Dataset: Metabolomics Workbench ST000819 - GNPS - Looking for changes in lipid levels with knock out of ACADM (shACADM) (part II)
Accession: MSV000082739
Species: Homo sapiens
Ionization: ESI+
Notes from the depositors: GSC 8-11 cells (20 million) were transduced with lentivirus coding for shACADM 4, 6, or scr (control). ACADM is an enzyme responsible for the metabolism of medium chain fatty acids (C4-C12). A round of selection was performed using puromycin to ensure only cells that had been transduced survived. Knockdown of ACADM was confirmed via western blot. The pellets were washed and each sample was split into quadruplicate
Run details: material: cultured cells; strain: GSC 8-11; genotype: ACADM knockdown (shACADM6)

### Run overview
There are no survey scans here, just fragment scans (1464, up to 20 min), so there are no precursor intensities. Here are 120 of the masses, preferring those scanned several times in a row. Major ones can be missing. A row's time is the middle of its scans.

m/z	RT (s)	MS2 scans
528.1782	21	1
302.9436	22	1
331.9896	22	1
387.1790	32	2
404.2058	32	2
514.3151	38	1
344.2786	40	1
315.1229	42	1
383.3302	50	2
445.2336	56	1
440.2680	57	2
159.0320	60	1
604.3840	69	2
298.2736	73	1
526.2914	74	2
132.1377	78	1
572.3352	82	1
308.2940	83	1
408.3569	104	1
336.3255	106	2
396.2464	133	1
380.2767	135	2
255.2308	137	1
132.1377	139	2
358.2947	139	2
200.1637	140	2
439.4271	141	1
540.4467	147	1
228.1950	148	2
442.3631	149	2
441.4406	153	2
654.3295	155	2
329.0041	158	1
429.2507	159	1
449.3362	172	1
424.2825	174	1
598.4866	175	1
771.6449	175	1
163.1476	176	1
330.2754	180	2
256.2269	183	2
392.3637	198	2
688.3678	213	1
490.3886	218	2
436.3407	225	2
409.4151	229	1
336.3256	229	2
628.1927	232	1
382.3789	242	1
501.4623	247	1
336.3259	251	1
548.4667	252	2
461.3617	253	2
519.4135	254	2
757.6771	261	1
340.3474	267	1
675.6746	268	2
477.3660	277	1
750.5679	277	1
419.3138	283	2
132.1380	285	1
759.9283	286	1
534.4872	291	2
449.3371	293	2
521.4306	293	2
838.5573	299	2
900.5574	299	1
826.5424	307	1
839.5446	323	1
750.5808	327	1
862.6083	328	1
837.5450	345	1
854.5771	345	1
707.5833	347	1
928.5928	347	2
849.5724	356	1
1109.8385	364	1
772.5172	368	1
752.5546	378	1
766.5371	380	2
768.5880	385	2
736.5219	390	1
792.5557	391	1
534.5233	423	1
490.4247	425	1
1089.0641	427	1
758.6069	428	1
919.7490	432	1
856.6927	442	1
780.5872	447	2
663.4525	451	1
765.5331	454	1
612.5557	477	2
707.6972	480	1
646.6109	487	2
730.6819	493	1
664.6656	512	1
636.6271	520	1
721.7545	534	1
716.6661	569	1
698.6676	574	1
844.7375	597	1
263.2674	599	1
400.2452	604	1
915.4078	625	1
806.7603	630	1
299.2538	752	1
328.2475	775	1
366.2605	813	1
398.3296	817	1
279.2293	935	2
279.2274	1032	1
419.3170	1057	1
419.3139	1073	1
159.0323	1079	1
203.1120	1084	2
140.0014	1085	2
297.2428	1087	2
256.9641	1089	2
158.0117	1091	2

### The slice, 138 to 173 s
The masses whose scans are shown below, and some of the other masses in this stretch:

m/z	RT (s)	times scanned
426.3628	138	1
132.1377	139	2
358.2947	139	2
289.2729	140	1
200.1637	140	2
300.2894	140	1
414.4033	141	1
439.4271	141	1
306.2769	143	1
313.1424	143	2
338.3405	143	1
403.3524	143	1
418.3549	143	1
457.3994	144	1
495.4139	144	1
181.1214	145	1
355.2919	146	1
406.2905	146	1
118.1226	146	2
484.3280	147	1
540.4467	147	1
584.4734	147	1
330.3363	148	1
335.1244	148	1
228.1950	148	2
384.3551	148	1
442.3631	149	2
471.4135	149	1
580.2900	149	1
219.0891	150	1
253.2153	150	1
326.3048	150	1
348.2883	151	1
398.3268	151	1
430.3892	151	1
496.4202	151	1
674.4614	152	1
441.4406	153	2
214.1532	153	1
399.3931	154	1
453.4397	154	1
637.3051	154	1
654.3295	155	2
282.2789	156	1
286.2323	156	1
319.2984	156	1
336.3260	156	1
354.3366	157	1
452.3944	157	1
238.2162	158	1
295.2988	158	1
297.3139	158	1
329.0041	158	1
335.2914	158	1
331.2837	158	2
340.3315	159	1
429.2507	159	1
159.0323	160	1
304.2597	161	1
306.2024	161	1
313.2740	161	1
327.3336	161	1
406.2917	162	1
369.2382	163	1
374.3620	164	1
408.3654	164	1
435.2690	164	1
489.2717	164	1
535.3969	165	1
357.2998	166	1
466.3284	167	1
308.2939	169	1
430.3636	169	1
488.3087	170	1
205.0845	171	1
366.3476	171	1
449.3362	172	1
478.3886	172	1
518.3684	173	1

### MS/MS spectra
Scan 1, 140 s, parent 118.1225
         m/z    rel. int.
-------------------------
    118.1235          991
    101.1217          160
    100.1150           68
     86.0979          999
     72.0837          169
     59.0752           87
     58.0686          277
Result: Ion formula probably C6H16NO+. Another ion of the same compound would help confirm this. Some main peaks are unassigned, so the spectrum may be mixed.

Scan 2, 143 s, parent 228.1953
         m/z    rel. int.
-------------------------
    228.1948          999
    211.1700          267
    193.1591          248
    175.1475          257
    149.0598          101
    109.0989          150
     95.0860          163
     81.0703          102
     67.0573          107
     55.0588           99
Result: The ion is C13H26NO2+. A better scan would help confirm this.

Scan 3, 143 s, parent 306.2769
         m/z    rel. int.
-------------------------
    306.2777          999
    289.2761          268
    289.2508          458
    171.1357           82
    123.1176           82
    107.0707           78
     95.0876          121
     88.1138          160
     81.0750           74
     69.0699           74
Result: Ion formula probably C20H36NO+.

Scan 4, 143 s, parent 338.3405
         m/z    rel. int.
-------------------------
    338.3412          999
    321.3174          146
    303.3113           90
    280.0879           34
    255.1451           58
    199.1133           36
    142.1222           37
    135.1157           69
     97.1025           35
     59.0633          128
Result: Ion formula probably C22H44NO+.

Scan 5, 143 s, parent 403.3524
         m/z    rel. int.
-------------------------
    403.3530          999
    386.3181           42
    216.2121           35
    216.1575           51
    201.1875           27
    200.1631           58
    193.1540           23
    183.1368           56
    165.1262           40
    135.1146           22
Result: No confident formula. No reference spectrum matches.

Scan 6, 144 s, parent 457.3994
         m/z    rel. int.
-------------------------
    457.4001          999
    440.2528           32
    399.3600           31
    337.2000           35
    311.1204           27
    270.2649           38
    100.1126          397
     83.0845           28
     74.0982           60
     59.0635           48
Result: Fragments with one fitting formula: 100.1126 C6H14N+, 83.0845 C6H11+. Ranked ion formulas (unconfirmed): C26H53N2O4+, score 0.41. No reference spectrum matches.

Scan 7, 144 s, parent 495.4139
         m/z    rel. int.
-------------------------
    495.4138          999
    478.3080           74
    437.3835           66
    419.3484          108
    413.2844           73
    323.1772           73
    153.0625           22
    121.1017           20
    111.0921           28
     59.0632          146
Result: Fragments with one fitting formula: 121.1017 C9H13+, 111.0921 C6H11N2+. No confident formula. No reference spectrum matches.

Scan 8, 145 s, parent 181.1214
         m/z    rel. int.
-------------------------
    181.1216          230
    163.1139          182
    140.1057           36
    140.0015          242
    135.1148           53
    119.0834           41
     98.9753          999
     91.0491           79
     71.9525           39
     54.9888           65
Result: Ion formula probably C11H17O2+. This spectrum alone may not be enough to confirm it. Some main peaks are unassigned, so the spectrum may be mixed.

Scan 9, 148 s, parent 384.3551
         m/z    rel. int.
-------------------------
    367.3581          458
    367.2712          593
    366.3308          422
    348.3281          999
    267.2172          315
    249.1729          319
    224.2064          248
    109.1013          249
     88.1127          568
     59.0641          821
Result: Fragments with one fitting formula: 109.1013 C8H13+, 88.1127 C5H14N+. No confident formula. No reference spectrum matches.

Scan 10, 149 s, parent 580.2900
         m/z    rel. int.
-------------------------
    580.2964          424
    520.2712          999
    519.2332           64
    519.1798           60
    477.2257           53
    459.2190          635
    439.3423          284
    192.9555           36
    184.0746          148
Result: Losses from the precursor: C2H4O2 to 520.2712. Ranked ion formulas (unconfirmed): C28H47NNaO8S+, score 0.16. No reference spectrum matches.

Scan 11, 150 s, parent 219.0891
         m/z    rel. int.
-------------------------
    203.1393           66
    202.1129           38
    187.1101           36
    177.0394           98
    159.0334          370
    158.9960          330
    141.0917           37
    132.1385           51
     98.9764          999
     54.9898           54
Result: Reads as metal adduct ion. Estimated probability 0.71.

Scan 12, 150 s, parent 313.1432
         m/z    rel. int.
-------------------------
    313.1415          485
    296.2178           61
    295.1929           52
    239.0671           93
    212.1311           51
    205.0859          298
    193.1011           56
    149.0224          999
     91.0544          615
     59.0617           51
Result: Ion formula probably C19H21O4+. This spectrum alone may not be enough to confirm it. Estimated probability 0.59.
Candidates for C19H20O4 [M+H]+, with the chance of each:
- 48% Benzyl butyl phthalate, CCCCOC(=O)c1ccccc1C(=O)OCc1ccccc1
- 52% none of these
Peaks:
- 313.1415: C19H21O4+ (precursor)
- 205.0859: C12H13O3+ loss of C7H8O
- 193.1011: C15H13+ loss of C4H8O4
- 149.0224: C8H5O3+ loss of C11H16O
- 91.0544: C7H7+

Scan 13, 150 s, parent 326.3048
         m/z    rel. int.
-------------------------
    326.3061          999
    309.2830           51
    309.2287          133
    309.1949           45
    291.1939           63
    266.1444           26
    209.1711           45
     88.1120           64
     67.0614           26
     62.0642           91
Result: The ion is C20H40NO2+.

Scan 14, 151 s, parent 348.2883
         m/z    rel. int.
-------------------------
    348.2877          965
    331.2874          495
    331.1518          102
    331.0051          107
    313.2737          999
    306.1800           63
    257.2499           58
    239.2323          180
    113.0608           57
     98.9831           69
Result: Tentatively the lipid NAE 18:1 (C20H39NO2, [M+Na]+). Another ion of the same compound would help confirm this. Estimated probability 0.54.

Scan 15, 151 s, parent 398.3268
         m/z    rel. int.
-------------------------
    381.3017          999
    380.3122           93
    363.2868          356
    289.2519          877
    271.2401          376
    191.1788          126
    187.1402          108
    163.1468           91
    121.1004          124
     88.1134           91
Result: The ion is C23H44NO4+. Estimated probability 1.00.
Peaks:
- 381.3017: C23H41O4+ loss of NH3
- 363.2868: C23H39O3+ loss of H2O + NH3
- 289.2519: C20H33O+
- 271.2401: C20H31+
- 191.1788: C14H23+
- 121.1004: C9H13+

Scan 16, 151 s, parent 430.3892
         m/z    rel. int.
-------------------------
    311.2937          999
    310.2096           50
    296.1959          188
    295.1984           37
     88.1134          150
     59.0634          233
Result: Ranked ion formulas (unconfirmed): C25H52NO4+, score 0.37. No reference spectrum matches.

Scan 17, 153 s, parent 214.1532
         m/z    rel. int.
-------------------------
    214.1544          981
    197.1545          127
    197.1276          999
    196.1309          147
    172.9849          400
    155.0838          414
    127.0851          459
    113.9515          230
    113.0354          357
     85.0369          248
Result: Ion formula probably C10H20N3O2+.

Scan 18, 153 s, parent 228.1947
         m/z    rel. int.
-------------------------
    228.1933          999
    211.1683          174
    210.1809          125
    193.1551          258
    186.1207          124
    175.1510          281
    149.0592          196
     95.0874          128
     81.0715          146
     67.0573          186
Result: Losses from the precursor: NH3 to 211.1683. No confident formula. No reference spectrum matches.

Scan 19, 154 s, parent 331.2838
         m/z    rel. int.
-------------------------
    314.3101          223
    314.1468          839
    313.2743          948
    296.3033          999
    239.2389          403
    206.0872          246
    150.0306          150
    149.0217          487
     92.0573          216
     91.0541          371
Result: Losses from the precursor: H2O to 313.2743. Fragments with one fitting formula: 91.0541 C7H7+. Commonly read as 91.0541 (benzyl or tropylium), though other structures fit. No confident formula. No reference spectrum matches.

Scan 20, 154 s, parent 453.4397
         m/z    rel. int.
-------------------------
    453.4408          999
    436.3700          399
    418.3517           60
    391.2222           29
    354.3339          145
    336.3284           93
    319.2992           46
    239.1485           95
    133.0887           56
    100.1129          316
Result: Fragments with one fitting formula: 100.1129 C6H14N+. No confident formula. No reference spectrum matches.

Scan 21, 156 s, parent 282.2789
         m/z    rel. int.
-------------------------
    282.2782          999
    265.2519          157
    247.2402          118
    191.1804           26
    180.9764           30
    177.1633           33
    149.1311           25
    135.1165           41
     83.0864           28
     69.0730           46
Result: [M+H]+ of FA 18:1 amide, C18H35NO. Estimated probability 0.90.
Peaks:
- 282.2782: C18H36NO+ (precursor)
- 265.2519: C18H33O+ loss of NH3
- 247.2402: C18H31+ loss of H2O + NH3
- 135.1165: C10H15+
- 83.0864: C6H11+ loss of C12H25NO

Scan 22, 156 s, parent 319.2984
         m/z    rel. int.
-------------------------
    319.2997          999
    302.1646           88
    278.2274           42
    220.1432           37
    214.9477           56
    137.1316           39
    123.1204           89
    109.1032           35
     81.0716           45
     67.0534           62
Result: The ion is C22H39O+. May be an in-source fragment.

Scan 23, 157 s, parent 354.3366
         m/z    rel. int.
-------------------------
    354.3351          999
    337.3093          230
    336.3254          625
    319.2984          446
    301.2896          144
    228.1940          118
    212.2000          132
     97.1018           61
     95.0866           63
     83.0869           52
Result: The ion is C22H44NO2+. Estimated probability 1.00.
Peaks:
- 354.3351: C22H44NO2+ (precursor)
- 337.3093: C22H41O2+ loss of NH3
- 336.3254: C22H42NO+ loss of H2O
- 319.2984: C22H39O+ loss of H2O + NH3
- 301.2896: C22H37+ loss of 2 H2O + NH3
- 228.1940: C13H26NO2+ loss of C9H18
- 212.2000: C13H26NO+ loss of C9H18O
- 97.1018: C7H13+

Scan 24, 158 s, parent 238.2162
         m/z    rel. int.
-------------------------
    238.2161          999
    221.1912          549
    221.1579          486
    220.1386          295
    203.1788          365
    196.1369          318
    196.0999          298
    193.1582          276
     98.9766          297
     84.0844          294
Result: Ion formula probably C15H28NO+.

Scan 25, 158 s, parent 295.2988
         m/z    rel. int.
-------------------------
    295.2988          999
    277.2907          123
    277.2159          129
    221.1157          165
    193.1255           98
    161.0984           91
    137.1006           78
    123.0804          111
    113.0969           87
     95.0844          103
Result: Ion formula probably C20H39O+.

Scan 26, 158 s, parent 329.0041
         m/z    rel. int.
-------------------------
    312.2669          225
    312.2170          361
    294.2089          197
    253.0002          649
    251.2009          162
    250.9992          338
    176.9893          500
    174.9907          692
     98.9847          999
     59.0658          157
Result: No confident formula. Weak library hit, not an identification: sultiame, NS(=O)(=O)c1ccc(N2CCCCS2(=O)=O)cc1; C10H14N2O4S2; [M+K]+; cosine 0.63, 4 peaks.

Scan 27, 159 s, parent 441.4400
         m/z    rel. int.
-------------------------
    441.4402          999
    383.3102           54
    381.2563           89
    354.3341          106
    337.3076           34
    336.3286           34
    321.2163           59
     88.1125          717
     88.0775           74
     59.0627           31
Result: Fragments with one fitting formula: 88.1125 C5H14N+. Ranked ion formulas (unconfirmed): C27H57N2O2+, score 0.10. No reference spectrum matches.

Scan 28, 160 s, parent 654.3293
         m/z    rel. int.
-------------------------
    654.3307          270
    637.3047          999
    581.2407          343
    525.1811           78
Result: [M+NH4]+ of C33H50O8P2; best candidate, uncertain: CC(C)(C)c1ccc(OP2(=O)OCC3(CO2)COP(=O)(Oc2ccc(C(C)(C)C)cc2C(C)(C)C)OC3)c(C(C)(C)C)c1. A better scan would help confirm this. Estimated probability 0.58.
Candidates for C33H50O8P2 [M+NH4]+, with the chance of each:
- 58% CC(C)(C)c1ccc(OP2(=O)OCC3(CO2)COP(=O)(Oc2ccc(C(C)(C)C)cc2C(C)(C)C)OC3)c(C(C)(C)C)c1
- 42% none of these
Peaks:
- 654.3307: C33H54NO8P2+ (precursor)
- 637.3047: C33H51O8P2+ loss of NH3
- 581.2407: C29H43O8P2+ loss of C4H11N
- 525.1811: C25H35O8P2+ loss of C8H19N

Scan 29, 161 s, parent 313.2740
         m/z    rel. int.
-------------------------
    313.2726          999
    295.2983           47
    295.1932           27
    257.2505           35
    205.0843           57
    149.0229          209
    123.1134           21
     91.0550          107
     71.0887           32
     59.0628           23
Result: Ion formula probably C19H37O3+. A better scan would help confirm this.

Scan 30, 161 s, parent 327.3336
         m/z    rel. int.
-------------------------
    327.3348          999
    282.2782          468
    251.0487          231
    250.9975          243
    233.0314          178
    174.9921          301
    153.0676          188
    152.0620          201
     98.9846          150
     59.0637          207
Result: No confident formula. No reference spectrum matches.

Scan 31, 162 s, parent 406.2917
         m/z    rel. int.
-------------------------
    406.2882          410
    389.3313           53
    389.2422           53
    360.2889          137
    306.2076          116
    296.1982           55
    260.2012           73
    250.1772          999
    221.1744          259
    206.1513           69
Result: Ion formula probably C22H41NNaO4+. Estimated probability 0.62.
Peaks:
- 406.2882: C22H41NNaO4+ (precursor)
- 360.2889: C21H39NNaO2+ loss of CH2O2
- 250.1772: C13H25NNaO2+ loss of C9H16O2
- 221.1744: C11H25O4+ loss of C11H16NNa
- 206.1513: C11H21NNaO+

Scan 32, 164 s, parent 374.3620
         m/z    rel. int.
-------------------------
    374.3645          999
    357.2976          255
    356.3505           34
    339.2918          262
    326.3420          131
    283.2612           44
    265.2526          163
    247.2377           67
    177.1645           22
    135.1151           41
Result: Ion formula probably C22H48NO3+.

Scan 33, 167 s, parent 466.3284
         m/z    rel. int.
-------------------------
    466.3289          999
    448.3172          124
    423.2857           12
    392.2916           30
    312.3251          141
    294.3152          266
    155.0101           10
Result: Likely formula C23H48NO6P ([M+H]+, ion C23H49NO6P+). Estimated probability 0.98. Likely class: Glycerophospholipids.
Peaks:
- 466.3289: C23H49NO6P+ (precursor)
- 448.3172: C23H47NO5P+ loss of H2O
- 423.2857: C21H44O6P+ loss of C2H5N
- 392.2916: C20H43NO4P+ loss of C3H6O2
- 312.3251: C20H42NO+ loss of C3H7O5P
- 294.3152: C20H40N+ loss of C3H9O6P

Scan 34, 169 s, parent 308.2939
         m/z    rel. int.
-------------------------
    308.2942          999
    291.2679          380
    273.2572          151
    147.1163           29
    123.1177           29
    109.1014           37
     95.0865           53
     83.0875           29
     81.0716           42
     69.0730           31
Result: The ion is C20H38NO+. Estimated probability 0.99.
Peaks:
- 308.2942: C20H38NO+ (precursor)
- 291.2679: C20H35O+ loss of NH3
- 273.2572: C20H33+ loss of H2O + NH3
- 147.1163: C11H15+
- 123.1177: C9H15+ loss of C11H23NO
- 109.1014: C8H13+ loss of C12H25NO
- 95.0865: C7H11+

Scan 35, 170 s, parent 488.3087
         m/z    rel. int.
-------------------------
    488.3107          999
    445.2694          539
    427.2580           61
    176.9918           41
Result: Elutes with scan 33, and together they fit one molecule, C23H48NO6P, as [M+H]+ there and [M+Na]+ here. Probably LPE O-18:1, C23H48NO6P, as [M+Na]+. Estimated probability 0.71.
Peaks:
- 488.3107: C23H48NNaO6P+ (precursor)
- 445.2694: C21H43NaO6P+ loss of C2H5N
- 427.2580: C21H41NaO5P+ loss of C2H7NO
- 176.9918: C3H7NaO5P+

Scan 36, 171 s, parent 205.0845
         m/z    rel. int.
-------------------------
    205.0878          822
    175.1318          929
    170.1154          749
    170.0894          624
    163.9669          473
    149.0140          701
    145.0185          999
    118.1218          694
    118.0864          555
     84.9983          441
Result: No confident formula. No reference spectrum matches.

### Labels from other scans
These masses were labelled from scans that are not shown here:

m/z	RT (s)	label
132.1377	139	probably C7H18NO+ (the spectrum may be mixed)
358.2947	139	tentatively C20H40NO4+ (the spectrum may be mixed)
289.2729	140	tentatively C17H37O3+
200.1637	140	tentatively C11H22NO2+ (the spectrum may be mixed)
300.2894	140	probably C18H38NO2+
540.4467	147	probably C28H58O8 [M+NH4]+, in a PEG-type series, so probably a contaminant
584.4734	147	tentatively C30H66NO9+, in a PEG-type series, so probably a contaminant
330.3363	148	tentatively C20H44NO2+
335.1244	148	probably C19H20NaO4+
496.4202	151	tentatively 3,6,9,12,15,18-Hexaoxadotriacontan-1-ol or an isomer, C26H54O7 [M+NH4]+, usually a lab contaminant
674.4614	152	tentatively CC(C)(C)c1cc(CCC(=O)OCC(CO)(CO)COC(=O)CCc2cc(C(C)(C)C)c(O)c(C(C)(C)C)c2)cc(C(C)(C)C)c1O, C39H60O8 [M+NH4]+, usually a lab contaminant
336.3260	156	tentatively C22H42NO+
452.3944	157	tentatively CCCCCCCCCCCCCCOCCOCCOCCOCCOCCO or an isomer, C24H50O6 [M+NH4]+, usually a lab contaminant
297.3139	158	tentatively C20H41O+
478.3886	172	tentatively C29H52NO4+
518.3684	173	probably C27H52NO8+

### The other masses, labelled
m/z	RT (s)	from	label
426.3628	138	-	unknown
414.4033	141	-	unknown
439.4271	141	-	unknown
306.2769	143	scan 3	tentatively C20H36NO+
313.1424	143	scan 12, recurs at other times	tentatively C19H21O4+ (perhaps background, or a peak's tail)
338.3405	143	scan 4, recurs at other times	tentatively C22H44NO+ (perhaps background, or a peak's tail)
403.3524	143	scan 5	unknown
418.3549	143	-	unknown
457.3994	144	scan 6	unknown
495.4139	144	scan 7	unknown
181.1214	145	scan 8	tentatively C11H17O2+ (the spectrum may be mixed)
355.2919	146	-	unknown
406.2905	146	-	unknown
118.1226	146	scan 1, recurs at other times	tentatively C6H16NO+ (the spectrum may be mixed) (perhaps background, or a peak's tail)
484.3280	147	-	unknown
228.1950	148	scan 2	probably C13H26NO2+
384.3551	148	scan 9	unknown
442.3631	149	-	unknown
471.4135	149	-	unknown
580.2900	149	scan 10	unknown
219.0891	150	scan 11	probably a metal adduct ion
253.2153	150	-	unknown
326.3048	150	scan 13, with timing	probably [M+H]+ of the molecule that gives 348.2883 (tentatively NAE 18:1)
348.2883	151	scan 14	tentatively NAE 18:1, C20H39NO2 [M+Na]+
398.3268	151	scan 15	C23H44NO4+
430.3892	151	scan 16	unknown
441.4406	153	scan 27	unknown
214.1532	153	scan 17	tentatively C10H20N3O2+
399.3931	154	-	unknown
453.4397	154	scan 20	unknown
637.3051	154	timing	probably [M+H]+ of the molecule that gives 654.3295 (C33H50O8P2), usually a lab contaminant
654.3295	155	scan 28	tentatively CC(C)(C)c1ccc(OP2(=O)OCC3(CO2)COP(=O)(Oc2ccc(C(C)(C)C)cc2C(C)(C)C)OC3)c(C(C)(C)C)c1, C33H50O8P2 [M+NH4]+, usually a lab contaminant
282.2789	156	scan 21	FA 18:1 amide, C18H35NO [M+H]+, usually a lab contaminant
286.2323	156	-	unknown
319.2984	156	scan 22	probably C22H39O+
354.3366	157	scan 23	C22H44NO2+
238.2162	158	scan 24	tentatively C15H28NO+
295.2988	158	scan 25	tentatively C20H39O+
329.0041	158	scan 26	unknown
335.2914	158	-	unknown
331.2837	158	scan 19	unknown
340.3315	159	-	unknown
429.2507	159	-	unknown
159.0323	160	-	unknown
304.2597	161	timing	probably [M+Na]+ of the molecule that gives 282.2789 (FA 18:1 amide), usually a lab contaminant
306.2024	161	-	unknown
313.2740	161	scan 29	tentatively C19H37O3+
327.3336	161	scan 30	unknown
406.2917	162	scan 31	tentatively C22H41NNaO4+
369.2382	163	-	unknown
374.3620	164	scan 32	tentatively C22H48NO3+
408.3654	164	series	likely an ethoxylated polymer, in a series 44.026 Da apart in neutral mass
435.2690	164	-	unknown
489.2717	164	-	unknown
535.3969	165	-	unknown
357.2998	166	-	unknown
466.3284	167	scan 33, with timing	probably [M+H]+ of the molecule that gives 488.3087 (likely LPE O-18:1)
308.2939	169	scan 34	C20H38NO+
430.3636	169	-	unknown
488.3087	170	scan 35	likely LPE O-18:1, C23H48NO6P [M+Na]+
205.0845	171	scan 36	unknown
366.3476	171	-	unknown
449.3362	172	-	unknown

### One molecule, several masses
- At 151 s, 2 masses probably come from one molecule, tentatively NAE 18:1 (C20H39NO2): 348.2883 [M+Na]+ and 326.3048 [M+H]+.
- At 155 s, 2 masses probably come from one molecule, tentatively CC(C)(C)c1ccc(OP2(=O)OCC3(CO2)COP(=O)(Oc2ccc(C(C)(C)C)cc2C(C)(C)C)OC3)c(C(C)(C)C)c1 (C33H50O8P2), usually a lab contaminant: 654.3295 [M+NH4]+ and 637.3051 [M+H]+.
- At 156 s, 2 masses probably come from one molecule, FA 18:1 amide (C18H35NO), usually a lab contaminant: 282.2789 [M+H]+ and 304.2597 [M+Na]+.
- At 170 s, 2 masses probably come from one molecule, likely LPE O-18:1 (C23H48NO6P): 488.3087 [M+Na]+ and 466.3284 [M+H]+.